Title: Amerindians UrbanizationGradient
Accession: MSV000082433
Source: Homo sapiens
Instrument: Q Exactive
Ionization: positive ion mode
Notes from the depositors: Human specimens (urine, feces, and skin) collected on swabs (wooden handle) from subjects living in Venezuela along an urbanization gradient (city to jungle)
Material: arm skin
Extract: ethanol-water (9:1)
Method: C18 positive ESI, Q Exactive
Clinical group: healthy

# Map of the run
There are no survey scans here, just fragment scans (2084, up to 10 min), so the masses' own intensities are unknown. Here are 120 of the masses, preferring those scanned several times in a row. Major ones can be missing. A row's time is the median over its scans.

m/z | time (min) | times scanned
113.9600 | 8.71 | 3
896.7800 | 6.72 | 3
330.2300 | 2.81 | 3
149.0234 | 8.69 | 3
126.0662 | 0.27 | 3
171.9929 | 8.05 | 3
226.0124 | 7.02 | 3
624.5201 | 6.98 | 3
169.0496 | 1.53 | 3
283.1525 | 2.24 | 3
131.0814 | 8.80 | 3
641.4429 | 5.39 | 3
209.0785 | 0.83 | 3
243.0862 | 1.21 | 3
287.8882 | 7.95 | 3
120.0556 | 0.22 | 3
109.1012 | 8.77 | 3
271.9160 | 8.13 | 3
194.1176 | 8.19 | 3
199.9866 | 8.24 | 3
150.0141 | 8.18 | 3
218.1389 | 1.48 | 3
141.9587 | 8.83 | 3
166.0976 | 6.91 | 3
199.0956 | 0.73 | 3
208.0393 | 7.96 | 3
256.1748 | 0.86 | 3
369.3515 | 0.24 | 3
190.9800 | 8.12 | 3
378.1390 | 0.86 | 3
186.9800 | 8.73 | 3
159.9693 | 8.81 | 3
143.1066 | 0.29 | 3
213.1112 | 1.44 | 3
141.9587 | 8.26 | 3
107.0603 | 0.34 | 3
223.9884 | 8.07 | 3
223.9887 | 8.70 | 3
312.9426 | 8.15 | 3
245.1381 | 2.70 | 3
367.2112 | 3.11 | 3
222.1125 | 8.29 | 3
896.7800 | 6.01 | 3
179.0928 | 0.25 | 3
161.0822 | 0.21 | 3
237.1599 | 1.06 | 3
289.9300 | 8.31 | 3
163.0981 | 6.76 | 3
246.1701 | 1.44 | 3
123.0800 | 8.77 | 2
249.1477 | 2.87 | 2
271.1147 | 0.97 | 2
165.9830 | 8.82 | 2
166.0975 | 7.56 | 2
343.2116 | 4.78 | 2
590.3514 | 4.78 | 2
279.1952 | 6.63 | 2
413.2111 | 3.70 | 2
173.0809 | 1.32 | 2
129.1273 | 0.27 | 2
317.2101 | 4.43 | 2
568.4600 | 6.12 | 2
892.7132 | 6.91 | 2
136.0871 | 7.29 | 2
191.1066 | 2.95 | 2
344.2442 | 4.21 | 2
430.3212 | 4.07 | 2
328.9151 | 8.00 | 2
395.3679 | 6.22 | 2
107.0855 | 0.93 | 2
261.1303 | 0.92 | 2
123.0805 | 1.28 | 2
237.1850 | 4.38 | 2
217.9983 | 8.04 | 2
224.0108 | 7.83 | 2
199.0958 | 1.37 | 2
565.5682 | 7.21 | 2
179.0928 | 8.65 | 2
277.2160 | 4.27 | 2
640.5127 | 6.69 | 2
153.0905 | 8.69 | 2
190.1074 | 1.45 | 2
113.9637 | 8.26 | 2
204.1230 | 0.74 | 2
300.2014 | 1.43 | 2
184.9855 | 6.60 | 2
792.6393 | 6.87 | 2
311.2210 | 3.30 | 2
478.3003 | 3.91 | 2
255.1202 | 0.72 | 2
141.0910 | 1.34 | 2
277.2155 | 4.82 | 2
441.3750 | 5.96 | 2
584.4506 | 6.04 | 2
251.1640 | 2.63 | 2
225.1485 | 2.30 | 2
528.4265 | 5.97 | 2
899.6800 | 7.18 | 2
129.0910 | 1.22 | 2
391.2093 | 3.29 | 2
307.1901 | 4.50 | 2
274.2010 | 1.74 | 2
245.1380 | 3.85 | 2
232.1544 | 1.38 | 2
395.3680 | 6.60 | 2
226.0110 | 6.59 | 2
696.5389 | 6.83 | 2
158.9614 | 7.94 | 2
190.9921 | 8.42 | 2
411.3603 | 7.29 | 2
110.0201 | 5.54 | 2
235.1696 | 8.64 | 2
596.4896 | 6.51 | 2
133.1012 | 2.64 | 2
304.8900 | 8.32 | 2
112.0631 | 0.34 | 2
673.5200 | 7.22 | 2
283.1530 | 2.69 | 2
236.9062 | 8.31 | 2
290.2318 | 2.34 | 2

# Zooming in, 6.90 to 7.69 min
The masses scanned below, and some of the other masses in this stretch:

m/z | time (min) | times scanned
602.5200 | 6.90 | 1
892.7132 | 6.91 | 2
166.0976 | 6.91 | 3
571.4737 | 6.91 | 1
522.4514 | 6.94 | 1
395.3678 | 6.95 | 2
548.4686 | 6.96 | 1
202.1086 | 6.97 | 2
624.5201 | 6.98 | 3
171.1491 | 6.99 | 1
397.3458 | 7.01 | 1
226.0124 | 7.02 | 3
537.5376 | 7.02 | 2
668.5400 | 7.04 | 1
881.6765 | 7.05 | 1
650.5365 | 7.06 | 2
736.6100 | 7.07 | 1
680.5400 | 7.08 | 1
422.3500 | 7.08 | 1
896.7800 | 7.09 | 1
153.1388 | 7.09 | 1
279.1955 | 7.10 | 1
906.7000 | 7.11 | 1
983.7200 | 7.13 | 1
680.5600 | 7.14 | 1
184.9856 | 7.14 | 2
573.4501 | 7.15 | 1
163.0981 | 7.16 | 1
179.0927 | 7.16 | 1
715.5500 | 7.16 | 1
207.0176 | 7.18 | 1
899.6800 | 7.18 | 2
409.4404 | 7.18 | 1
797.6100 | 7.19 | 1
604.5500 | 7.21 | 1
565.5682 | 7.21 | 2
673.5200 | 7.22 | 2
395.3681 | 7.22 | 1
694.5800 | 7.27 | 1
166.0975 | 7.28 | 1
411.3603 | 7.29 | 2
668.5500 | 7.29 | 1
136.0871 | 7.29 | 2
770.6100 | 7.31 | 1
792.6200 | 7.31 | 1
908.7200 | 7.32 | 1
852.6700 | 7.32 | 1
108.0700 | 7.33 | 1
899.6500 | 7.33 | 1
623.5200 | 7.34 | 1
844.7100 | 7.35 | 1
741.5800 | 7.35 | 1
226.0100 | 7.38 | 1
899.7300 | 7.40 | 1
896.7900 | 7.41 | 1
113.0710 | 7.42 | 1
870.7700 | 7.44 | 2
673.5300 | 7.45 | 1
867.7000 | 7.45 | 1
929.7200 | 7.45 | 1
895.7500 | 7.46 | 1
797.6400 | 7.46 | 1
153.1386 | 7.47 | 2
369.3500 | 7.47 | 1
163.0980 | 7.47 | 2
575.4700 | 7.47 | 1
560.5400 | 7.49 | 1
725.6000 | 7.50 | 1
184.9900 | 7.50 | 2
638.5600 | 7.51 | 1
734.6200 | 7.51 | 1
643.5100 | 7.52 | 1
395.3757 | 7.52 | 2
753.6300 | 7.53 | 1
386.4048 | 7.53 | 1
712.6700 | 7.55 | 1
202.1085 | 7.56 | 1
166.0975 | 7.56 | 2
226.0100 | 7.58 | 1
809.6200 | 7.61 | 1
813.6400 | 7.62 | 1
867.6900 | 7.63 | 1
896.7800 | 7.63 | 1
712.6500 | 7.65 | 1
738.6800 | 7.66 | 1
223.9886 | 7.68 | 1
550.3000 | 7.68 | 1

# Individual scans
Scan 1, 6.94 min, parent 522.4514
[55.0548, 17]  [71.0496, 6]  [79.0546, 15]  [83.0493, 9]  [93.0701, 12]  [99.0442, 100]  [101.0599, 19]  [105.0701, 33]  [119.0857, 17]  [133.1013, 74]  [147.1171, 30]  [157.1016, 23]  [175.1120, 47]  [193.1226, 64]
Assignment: Ion formula probably C32H60NO4+. This ion alone may not settle the call. (p = 0.54).
Peaks: m/z 193.1226 C12H17O2+; m/z 175.1120 C12H15O+; m/z 157.1016 C12H13+; m/z 147.1171 C11H15+; m/z 119.0857 C9H11+; m/z 105.0701 C8H9+; m/z 101.0599 C5H9O2+; m/z 99.0442 C5H7O2+; m/z 93.0701 C7H9+; m/z 83.0493 C5H7O+; m/z 79.0546 C6H7+; m/z 71.0496 C4H7O+; m/z 55.0548 C4H7+

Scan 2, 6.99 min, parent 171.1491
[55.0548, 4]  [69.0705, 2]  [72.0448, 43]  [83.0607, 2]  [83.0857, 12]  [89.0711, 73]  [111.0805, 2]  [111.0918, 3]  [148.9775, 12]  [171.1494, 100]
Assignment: Likely formula C9H18N2O ([M+H]+, ion C9H19N2O+). (p = 0.91).
Possible structures for C9H18N2O [M+H]+ (probability): 3-Cyclohexyl-1,1-dimethylurea, CN(C)C(=O)NC1CCCCC1 28%; other 72%
Peaks: m/z 171.1494 C9H19N2O+ precursor; m/z 111.0918 C6H11N2+ (loss of C3H8O); m/z 89.0711 C3H9N2O+ (loss of C6H10); m/z 83.0857 C6H11+ (loss of C3H8N2O); m/z 72.0448 C3H6NO+ (loss of C6H13N); m/z 55.0548 C4H7+

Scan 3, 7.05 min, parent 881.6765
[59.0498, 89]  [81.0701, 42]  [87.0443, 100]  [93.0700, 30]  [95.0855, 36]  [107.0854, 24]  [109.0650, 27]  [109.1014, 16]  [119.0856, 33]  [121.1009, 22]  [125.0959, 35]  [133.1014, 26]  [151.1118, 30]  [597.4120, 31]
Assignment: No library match. No confident formula. Low-mass fragments fit 119.0856 C9H11+, 109.1014 C8H13+, 109.0650 C7H9O+, 107.0854 C8H11+, 95.0855 C7H11+, 93.0700 C7H9+, 87.0443 C4H7O2+, 81.0701 C6H9+, 59.0498 C3H7O+.

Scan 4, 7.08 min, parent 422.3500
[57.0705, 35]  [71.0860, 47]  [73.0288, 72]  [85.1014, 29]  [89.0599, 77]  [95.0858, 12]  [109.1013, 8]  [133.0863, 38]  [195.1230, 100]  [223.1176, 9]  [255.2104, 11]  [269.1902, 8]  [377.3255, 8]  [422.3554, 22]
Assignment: Likely formula C22H44O6 ([M+NH4]+, ion C22H48NO6+). (p = 0.92). Class: Carboxylic acids and derivatives.
Possible structures for C22H44O6 [M+NH4]+ (probability): CCCCCCCCCCCCCOCCOCCOCCOCCOC=O (in silico) 20%; other 80%
Peaks: m/z 377.3255 C21H45O5+ (loss of CH3NO); m/z 223.1176 C9H19O6+; m/z 195.1230 C8H19O5+; m/z 109.1013 C8H13+; m/z 95.0858 C7H11+; m/z 85.1014 C6H13+; m/z 73.0288 C3H5O2+; m/z 71.0860 C5H11+; m/z 57.0705 C4H9+

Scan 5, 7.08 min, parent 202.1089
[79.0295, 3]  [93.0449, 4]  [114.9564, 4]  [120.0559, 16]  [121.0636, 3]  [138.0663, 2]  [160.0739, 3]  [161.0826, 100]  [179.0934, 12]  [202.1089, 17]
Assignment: Ion formula C10H12N5+; adduct and structure open. (p = 1.00).
Peaks: m/z 202.1089 C10H12N5+ precursor; m/z 161.0826 C8H9N4+ (loss of C2H3N); m/z 120.0559 C6H6N3+ (loss of C4H6N2); m/z 93.0449 C5H5N2+

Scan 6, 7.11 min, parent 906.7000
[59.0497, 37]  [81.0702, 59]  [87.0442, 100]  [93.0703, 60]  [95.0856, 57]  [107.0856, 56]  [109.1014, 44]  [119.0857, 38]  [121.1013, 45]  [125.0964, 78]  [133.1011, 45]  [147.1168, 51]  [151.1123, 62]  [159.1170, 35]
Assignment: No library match. No confident formula. Low-mass fragments fit 159.1170 C12H15+, 151.1123 C10H15O+, 147.1168 C11H15+, 119.0857 C9H11+, 109.1014 C8H13+, 107.0856 C8H11+, 95.0856 C7H11+, 93.0703 C7H9+, 87.0442 C4H7O2+, 81.0702 C6H9+, 59.0497 C3H7O+.

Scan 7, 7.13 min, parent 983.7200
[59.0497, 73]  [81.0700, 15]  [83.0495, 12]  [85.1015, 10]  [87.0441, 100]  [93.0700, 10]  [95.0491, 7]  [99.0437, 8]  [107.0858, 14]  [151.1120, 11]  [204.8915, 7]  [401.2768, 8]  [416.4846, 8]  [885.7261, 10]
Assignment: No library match. No confident formula. Low-mass fragments fit 151.1120 C10H15O+, 107.0858 C8H11+, 93.0700 C7H9+, 87.0441 C4H7O2+, 85.1015 C6H13+, 83.0495 C5H7O+, 81.0700 C6H9+, 59.0497 C3H7O+.

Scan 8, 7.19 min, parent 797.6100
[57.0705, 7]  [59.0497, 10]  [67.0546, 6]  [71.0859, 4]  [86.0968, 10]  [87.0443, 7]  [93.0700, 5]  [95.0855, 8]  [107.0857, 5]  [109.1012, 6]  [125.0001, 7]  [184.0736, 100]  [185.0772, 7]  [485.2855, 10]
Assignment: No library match. No confident formula. Low-mass fragments fit 109.1012 C8H13+, 107.0857 C8H11+, 95.0855 C7H11+, 93.0700 C7H9+, 87.0443 C4H7O2+, 86.0968 C5H12N+, 67.0546 C5H7+, 59.0497 C3H7O+, 57.0705 C4H9+.

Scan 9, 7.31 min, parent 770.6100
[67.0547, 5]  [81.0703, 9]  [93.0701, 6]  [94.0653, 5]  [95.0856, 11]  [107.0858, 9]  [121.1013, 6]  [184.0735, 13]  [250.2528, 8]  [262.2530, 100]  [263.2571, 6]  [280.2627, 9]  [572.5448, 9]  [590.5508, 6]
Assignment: Likely formula C44H83NO9 ([M+H]+, ion C44H84NO9+). (p = 0.96). Class: Sphingolipids.
Peaks: m/z 590.5508 C38H72NO3+; m/z 280.2627 C18H34NO+; m/z 262.2530 C18H32N+; m/z 250.2528 C17H32N+; m/z 107.0858 C8H11+; m/z 95.0856 C7H11+; m/z 94.0653 C6H8N+; m/z 93.0701 C7H9+; m/z 81.0703 C6H9+; m/z 67.0547 C5H7+

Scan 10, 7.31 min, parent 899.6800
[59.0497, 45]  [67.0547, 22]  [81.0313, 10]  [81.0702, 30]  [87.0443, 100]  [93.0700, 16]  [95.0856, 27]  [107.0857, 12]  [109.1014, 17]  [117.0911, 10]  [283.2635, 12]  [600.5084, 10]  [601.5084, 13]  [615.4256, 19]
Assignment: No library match. No confident formula. Low-mass fragments fit 117.0911 C6H13O2+, 109.1014 C8H13+, 107.0857 C8H11+, 95.0856 C7H11+, 93.0700 C7H9+, 87.0443 C4H7O2+, 81.0702 C6H9+, 67.0547 C5H7+, 59.0497 C3H7O+.

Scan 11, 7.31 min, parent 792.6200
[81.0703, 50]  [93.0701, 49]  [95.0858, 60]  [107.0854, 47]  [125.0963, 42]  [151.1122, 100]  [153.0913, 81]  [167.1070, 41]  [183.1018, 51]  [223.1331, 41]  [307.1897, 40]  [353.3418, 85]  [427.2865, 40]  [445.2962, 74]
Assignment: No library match. No confident formula. Low-mass fragments fit 151.1122 C10H15O+, 107.0854 C8H11+, 95.0858 C7H11+, 93.0701 C7H9+, 81.0703 C6H9+.

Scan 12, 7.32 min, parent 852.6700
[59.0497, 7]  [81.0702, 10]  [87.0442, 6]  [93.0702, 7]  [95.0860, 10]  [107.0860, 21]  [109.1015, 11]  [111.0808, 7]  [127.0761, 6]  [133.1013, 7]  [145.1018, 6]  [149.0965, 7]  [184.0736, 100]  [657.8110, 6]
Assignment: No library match. No confident formula. Low-mass fragments fit 149.0965 C10H13O+, 145.1018 C11H13+, 127.0761 C7H11O2+, 111.0808 C7H11O+, 109.1015 C8H13+, 107.0860 C8H11+, 95.0860 C7H11+, 93.0702 C7H9+, 87.0442 C4H7O2+, 81.0702 C6H9+, 59.0497 C3H7O+.

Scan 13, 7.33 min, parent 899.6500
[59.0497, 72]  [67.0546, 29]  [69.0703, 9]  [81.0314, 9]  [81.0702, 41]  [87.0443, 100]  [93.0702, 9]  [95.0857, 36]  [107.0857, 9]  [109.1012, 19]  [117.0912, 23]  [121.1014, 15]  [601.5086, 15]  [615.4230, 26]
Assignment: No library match. No confident formula. Low-mass fragments fit 117.0912 C6H13O2+, 109.1012 C8H13+, 107.0857 C8H11+, 95.0857 C7H11+, 93.0702 C7H9+, 87.0443 C4H7O2+, 81.0702 C6H9+, 69.0703 C5H9+, 67.0546 C5H7+, 59.0497 C3H7O+.

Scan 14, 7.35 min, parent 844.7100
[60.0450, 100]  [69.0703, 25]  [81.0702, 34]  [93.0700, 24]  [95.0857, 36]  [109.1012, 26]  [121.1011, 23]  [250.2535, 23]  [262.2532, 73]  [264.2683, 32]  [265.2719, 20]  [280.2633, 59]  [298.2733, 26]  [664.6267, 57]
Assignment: Ion formula probably C49H96NO9+. The selected precursor is its M+2 isotope peak. (p = 0.53)

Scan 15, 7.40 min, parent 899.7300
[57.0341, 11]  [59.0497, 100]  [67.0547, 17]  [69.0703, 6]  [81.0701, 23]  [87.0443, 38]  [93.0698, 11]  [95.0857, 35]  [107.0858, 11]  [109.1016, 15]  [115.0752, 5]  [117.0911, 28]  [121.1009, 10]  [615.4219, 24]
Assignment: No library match. No confident formula. Low-mass fragments fit 109.1016 C8H13+, 107.0858 C8H11+, 95.0857 C7H11+, 93.0698 C7H9+, 87.0443 C4H7O2+, 81.0701 C6H9+, 69.0703 C5H9+, 67.0547 C5H7+, 59.0497 C3H7O+, 57.0341 C3H5O+.

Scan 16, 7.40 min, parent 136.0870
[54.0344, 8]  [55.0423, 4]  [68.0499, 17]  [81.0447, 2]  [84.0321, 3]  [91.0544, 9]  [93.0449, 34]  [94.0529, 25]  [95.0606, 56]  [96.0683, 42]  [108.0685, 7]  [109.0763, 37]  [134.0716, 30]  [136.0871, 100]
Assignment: Ion formula C7H10N3+; adduct and structure open. (p = 1.00).
Peaks: m/z 136.0871 C7H10N3+ precursor; m/z 109.0763 C6H9N2+ (loss of HCN); m/z 108.0685 C6H8N2+•; m/z 95.0606 C5H7N2+ (loss of C2H3N); m/z 94.0529 C5H6N2+•; m/z 93.0449 C5H5N2+ (loss of C2H5N); m/z 81.0447 C4H5N2+ (loss of C3H5N); m/z 68.0499 C4H6N+ (loss of C3H4N2); m/z 54.0344 C3H4N+ (loss of C4H6N2)

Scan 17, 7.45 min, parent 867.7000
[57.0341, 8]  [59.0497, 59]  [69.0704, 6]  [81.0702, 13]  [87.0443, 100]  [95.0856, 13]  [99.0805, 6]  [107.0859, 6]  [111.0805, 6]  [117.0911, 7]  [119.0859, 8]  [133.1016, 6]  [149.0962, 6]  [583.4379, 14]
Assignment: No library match. No confident formula. Low-mass fragments fit 119.0859 C9H11+, 107.0859 C8H11+, 95.0856 C7H11+, 87.0443 C4H7O2+, 81.0702 C6H9+, 69.0704 C5H9+, 59.0497 C3H7O+, 57.0341 C3H5O+.

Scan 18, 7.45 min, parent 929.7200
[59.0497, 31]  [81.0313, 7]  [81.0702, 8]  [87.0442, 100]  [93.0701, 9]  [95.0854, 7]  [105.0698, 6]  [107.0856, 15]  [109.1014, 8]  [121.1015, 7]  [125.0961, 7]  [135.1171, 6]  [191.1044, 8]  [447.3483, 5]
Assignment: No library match. No confident formula. Low-mass fragments fit 135.1171 C10H15+, 109.1014 C8H13+, 107.0856 C8H11+, 105.0698 C8H9+, 95.0854 C7H11+, 93.0701 C7H9+, 87.0442 C4H7O2+, 81.0702 C6H9+, 59.0497 C3H7O+.

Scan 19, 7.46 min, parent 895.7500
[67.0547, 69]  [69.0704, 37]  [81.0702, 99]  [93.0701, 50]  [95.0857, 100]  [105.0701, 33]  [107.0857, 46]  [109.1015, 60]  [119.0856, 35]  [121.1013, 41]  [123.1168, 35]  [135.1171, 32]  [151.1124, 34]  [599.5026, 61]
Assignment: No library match. No confident formula. Low-mass fragments fit 151.1124 C10H15O+, 135.1171 C10H15+, 123.1168 C9H15+, 119.0856 C9H11+, 109.1015 C8H13+, 107.0857 C8H11+, 105.0701 C8H9+, 95.0857 C7H11+, 93.0701 C7H9+, 81.0702 C6H9+, 69.0704 C5H9+, 67.0547 C5H7+.

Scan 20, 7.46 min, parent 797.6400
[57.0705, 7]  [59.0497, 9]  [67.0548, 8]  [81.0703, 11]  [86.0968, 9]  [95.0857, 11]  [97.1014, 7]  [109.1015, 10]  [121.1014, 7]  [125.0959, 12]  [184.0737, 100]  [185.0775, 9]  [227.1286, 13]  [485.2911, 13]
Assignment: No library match. No confident formula. Low-mass fragments fit 109.1015 C8H13+, 97.1014 C7H13+, 95.0857 C7H11+, 86.0968 C5H12N+, 81.0703 C6H9+, 67.0548 C5H7+, 59.0497 C3H7O+, 57.0705 C4H9+.

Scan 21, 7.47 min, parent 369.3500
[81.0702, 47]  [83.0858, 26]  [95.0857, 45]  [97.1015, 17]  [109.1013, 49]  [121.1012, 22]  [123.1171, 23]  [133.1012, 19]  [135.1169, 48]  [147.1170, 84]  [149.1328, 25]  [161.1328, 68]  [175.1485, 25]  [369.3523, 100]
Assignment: Ion formula C27H45+; adduct and structure open. (p = 1.00). Class: Steroids and steroid derivatives.
Peaks: m/z 369.3523 C27H45+ precursor; m/z 175.1485 C13H19+; m/z 161.1328 C12H17+; m/z 149.1328 C11H17+; m/z 147.1170 C11H15+; m/z 135.1169 C10H15+; m/z 123.1171 C9H15+; m/z 109.1013 C8H13+; m/z 97.1015 C7H13+; m/z 95.0857 C7H11+; m/z 83.0858 C6H11+; m/z 81.0702 C6H9+

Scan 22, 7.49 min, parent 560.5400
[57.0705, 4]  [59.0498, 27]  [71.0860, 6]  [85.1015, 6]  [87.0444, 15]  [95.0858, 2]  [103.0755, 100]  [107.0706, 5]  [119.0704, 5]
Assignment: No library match. Tentative formulas, best first: C37H70NO2+, score 0.90. Under C37H70NO2+: fragment formulas: 103.0755 C5H11O2+, 87.0444 C4H7O2+, 85.1015 C6H13+, 71.0860 C5H11+, 59.0498 C3H7O+, 57.0705 C4H9+.

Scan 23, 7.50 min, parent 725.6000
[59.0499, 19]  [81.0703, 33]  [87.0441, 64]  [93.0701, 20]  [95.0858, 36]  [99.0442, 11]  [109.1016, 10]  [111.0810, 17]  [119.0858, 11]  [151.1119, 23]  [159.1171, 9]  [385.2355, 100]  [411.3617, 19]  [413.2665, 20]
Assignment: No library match. No confident formula. Low-mass fragments fit 159.1171 C12H15+, 151.1119 C10H15O+, 119.0858 C9H11+, 111.0810 C7H11O+, 109.1016 C8H13+, 99.0442 C5H7O2+, 95.0858 C7H11+, 93.0701 C7H9+, 87.0441 C4H7O2+, 81.0703 C6H9+, 59.0499 C3H7O+.

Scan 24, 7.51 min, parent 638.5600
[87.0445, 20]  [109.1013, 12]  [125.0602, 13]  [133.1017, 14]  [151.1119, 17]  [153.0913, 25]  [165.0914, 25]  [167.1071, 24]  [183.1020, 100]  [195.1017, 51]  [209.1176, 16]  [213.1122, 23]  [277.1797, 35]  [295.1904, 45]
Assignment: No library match. No confident formula. Low-mass fragments fit 151.1119 C10H15O+, 125.0602 C7H9O2+, 109.1013 C8H13+, 87.0445 C4H7O2+.

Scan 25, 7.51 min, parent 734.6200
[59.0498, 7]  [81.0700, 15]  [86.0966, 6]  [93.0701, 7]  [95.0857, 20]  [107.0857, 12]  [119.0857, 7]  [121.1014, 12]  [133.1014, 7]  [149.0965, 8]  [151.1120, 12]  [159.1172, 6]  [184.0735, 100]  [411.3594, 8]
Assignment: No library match. No confident formula. Low-mass fragments fit 159.1172 C12H15+, 151.1120 C10H15O+, 149.0965 C10H13O+, 119.0857 C9H11+, 107.0857 C8H11+, 95.0857 C7H11+, 93.0701 C7H9+, 86.0966 C5H12N+, 81.0700 C6H9+, 59.0498 C3H7O+.

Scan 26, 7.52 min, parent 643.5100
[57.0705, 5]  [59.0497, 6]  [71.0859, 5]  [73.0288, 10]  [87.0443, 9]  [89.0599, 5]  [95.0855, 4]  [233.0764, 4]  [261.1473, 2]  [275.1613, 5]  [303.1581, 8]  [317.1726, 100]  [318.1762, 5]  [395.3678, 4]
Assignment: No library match. No confident formula. Low-mass fragments fit 87.0443 C4H7O2+, 73.0288 C3H5O2+, 71.0859 C5H11+, 59.0497 C3H7O+.

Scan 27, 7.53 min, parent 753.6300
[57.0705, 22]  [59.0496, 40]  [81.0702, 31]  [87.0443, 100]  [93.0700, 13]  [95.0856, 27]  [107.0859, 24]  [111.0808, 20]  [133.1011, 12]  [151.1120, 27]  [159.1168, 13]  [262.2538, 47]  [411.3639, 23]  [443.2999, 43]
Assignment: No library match. No confident formula. Low-mass fragments fit 159.1168 C12H15+, 151.1120 C10H15O+, 111.0808 C7H11O+, 107.0859 C8H11+, 95.0856 C7H11+, 93.0700 C7H9+, 87.0443 C4H7O2+, 81.0702 C6H9+, 59.0496 C3H7O+, 57.0705 C4H9+.

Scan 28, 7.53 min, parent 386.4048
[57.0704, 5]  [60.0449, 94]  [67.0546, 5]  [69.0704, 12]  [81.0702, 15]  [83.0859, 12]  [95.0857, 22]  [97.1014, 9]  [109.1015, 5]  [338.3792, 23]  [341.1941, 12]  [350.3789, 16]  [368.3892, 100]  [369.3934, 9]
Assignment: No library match. No confident formula. Low-mass fragments fit 97.1014 C7H13+, 95.0857 C7H11+, 83.0859 C6H11+, 81.0702 C6H9+, 69.0704 C5H9+, 60.0449 C2H6NO+.

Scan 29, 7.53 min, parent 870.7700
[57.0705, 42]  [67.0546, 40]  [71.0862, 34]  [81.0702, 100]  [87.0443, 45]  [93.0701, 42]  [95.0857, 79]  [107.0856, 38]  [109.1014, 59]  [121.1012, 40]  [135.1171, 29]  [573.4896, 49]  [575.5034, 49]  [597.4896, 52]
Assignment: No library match. No confident formula. Low-mass fragments fit 135.1171 C10H15+, 109.1014 C8H13+, 107.0856 C8H11+, 95.0857 C7H11+, 93.0701 C7H9+, 87.0443 C4H7O2+, 81.0702 C6H9+, 71.0862 C5H11+, 67.0546 C5H7+, 57.0705 C4H9+.

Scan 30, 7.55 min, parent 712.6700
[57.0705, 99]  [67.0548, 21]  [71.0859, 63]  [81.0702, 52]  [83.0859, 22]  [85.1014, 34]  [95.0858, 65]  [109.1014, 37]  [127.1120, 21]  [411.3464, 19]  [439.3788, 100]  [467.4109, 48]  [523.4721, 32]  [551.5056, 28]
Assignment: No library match. No confident formula. Low-mass fragments fit 127.1120 C8H15O+, 109.1014 C8H13+, 95.0858 C7H11+, 85.1014 C6H13+, 83.0859 C6H11+, 81.0702 C6H9+, 71.0859 C5H11+, 67.0548 C5H7+, 57.0705 C4H9+.

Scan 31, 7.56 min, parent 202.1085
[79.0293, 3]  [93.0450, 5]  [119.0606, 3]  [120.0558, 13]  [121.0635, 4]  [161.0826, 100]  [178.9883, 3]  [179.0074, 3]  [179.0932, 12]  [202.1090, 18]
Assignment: Ion formula C10H12N5+; adduct and structure open. (p = 1.00).
Peaks: m/z 202.1090 C10H12N5+ precursor; m/z 161.0826 C8H9N4+ (loss of C2H3N); m/z 120.0558 C6H6N3+ (loss of C4H6N2); m/z 93.0450 C5H5N2+

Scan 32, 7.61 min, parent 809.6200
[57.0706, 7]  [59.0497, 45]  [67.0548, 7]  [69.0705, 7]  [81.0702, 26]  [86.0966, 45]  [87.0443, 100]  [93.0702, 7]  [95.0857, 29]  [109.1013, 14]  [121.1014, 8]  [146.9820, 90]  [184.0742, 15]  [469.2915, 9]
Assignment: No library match. No confident formula. Low-mass fragments fit 109.1013 C8H13+, 95.0857 C7H11+, 93.0702 C7H9+, 87.0443 C4H7O2+, 86.0966 C5H12N+, 81.0702 C6H9+, 69.0705 C5H9+, 67.0548 C5H7+, 59.0497 C3H7O+, 57.0706 C4H9+.

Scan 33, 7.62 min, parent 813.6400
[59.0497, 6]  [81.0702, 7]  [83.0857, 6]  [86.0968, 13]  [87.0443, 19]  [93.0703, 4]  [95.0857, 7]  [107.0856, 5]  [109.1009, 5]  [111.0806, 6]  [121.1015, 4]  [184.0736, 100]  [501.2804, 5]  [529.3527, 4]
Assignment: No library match. No confident formula. Low-mass fragments fit 111.0806 C7H11O+, 95.0857 C7H11+, 87.0443 C4H7O2+, 86.0968 C5H12N+, 83.0857 C6H11+, 81.0702 C6H9+, 59.0497 C3H7O+.

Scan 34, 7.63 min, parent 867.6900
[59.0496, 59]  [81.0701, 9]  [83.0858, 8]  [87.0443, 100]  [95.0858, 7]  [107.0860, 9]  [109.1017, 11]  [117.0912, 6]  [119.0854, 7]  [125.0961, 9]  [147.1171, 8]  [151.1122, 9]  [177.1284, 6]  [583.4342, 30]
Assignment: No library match. No confident formula. Low-mass fragments fit 151.1122 C10H15O+, 147.1171 C11H15+, 119.0854 C9H11+, 117.0912 C6H13O2+, 109.1017 C8H13+, 107.0860 C8H11+, 95.0858 C7H11+, 87.0443 C4H7O2+, 83.0858 C6H11+, 81.0701 C6H9+, 59.0496 C3H7O+.

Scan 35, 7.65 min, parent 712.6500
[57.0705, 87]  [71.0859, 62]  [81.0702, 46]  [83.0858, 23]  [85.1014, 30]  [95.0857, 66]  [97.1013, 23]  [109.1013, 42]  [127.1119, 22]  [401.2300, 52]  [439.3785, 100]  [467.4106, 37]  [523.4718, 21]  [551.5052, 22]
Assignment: Likely formula C43H82O6 ([M+NH4]+, ion C43H86NO6+). (p = 0.98). Class: Glycerolipids.
Peaks: m/z 551.5052 C35H67O4+; m/z 523.4718 C33H63O4+; m/z 467.4106 C29H55O4+; m/z 439.3785 C27H51O4+; m/z 127.1119 C8H15O+; m/z 109.1013 C8H13+; m/z 97.1013 C7H13+; m/z 95.0857 C7H11+; m/z 85.1014 C6H13+; m/z 83.0858 C6H11+; m/z 81.0702 C6H9+; m/z 71.0859 C5H11+; m/z 57.0705 C4H9+

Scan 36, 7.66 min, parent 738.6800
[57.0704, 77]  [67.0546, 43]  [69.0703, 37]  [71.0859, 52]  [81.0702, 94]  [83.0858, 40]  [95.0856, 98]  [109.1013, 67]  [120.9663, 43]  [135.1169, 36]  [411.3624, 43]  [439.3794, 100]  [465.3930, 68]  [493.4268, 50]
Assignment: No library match. No confident formula. Low-mass fragments fit 135.1169 C10H15+, 109.1013 C8H13+, 95.0856 C7H11+, 83.0858 C6H11+, 81.0702 C6H9+, 71.0859 C5H11+, 69.0703 C5H9+, 67.0546 C5H7+, 57.0704 C4H9+.

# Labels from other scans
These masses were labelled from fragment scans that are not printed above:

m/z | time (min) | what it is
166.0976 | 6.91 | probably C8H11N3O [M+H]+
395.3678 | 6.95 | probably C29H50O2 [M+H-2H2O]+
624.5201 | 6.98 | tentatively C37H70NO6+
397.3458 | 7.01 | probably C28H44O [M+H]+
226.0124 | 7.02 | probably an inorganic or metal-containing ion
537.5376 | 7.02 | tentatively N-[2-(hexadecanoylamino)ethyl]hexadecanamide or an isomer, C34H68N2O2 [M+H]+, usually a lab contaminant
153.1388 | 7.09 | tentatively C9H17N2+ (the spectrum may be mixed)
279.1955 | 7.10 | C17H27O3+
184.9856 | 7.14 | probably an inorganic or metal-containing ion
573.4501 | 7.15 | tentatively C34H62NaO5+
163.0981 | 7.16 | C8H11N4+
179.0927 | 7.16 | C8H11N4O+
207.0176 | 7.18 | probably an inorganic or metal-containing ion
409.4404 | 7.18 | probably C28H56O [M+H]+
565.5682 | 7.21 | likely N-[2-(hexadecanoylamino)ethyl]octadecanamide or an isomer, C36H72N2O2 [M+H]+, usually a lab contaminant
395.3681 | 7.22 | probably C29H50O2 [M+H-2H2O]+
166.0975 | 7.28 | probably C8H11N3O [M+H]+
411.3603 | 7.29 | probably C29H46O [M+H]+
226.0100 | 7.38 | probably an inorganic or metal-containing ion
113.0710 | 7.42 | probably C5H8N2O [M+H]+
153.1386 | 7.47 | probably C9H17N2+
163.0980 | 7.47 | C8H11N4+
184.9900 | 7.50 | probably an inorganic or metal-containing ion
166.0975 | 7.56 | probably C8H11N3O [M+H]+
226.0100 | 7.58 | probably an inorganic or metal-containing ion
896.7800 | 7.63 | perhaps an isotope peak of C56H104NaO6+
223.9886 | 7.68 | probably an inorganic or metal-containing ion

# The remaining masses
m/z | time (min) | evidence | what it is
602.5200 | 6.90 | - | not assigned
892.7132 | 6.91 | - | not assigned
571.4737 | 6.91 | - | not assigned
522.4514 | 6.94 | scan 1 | tentatively C32H60NO4+
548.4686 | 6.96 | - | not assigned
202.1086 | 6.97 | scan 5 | C10H12N5+
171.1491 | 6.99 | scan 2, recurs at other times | probably C9H18N2O [M+H]+ (perhaps background, or a peak's tail)
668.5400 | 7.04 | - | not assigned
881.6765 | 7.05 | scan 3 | not assigned
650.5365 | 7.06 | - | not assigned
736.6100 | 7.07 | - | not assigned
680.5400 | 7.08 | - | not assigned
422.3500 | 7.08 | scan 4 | probably C22H44O6 [M+NH4]+
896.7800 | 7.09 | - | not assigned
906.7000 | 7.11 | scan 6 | not assigned
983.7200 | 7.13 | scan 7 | not assigned
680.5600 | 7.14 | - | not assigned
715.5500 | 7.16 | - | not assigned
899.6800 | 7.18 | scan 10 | not assigned
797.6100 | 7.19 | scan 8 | not assigned
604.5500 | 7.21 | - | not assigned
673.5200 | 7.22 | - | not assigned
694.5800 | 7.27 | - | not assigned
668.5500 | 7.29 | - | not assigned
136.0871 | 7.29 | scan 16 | C7H10N3+
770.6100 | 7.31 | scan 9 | probably C44H83NO9 [M+H]+
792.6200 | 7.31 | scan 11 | not assigned
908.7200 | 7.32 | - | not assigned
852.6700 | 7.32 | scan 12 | not assigned
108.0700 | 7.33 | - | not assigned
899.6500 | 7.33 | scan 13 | not assigned
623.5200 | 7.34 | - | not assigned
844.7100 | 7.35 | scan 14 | perhaps an isotope peak of C49H96NO9+
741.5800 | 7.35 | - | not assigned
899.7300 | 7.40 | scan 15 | not assigned
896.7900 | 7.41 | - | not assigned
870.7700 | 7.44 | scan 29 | not assigned
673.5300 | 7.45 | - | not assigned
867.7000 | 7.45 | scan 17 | not assigned
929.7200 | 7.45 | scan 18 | not assigned
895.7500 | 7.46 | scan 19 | not assigned
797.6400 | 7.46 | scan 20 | not assigned
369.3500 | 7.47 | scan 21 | C27H45+
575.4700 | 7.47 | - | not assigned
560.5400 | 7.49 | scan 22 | not assigned
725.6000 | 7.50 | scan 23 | not assigned
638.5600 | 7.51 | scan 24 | not assigned
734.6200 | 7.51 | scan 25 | not assigned
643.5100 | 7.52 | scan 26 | not assigned
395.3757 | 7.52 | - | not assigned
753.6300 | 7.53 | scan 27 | not assigned
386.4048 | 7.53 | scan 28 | not assigned
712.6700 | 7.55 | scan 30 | not assigned
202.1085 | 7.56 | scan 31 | C10H12N5+
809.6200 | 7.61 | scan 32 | not assigned
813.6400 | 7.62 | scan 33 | not assigned
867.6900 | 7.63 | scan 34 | not assigned
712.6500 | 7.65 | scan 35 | probably C43H82O6 [M+NH4]+
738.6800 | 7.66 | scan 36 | not assigned
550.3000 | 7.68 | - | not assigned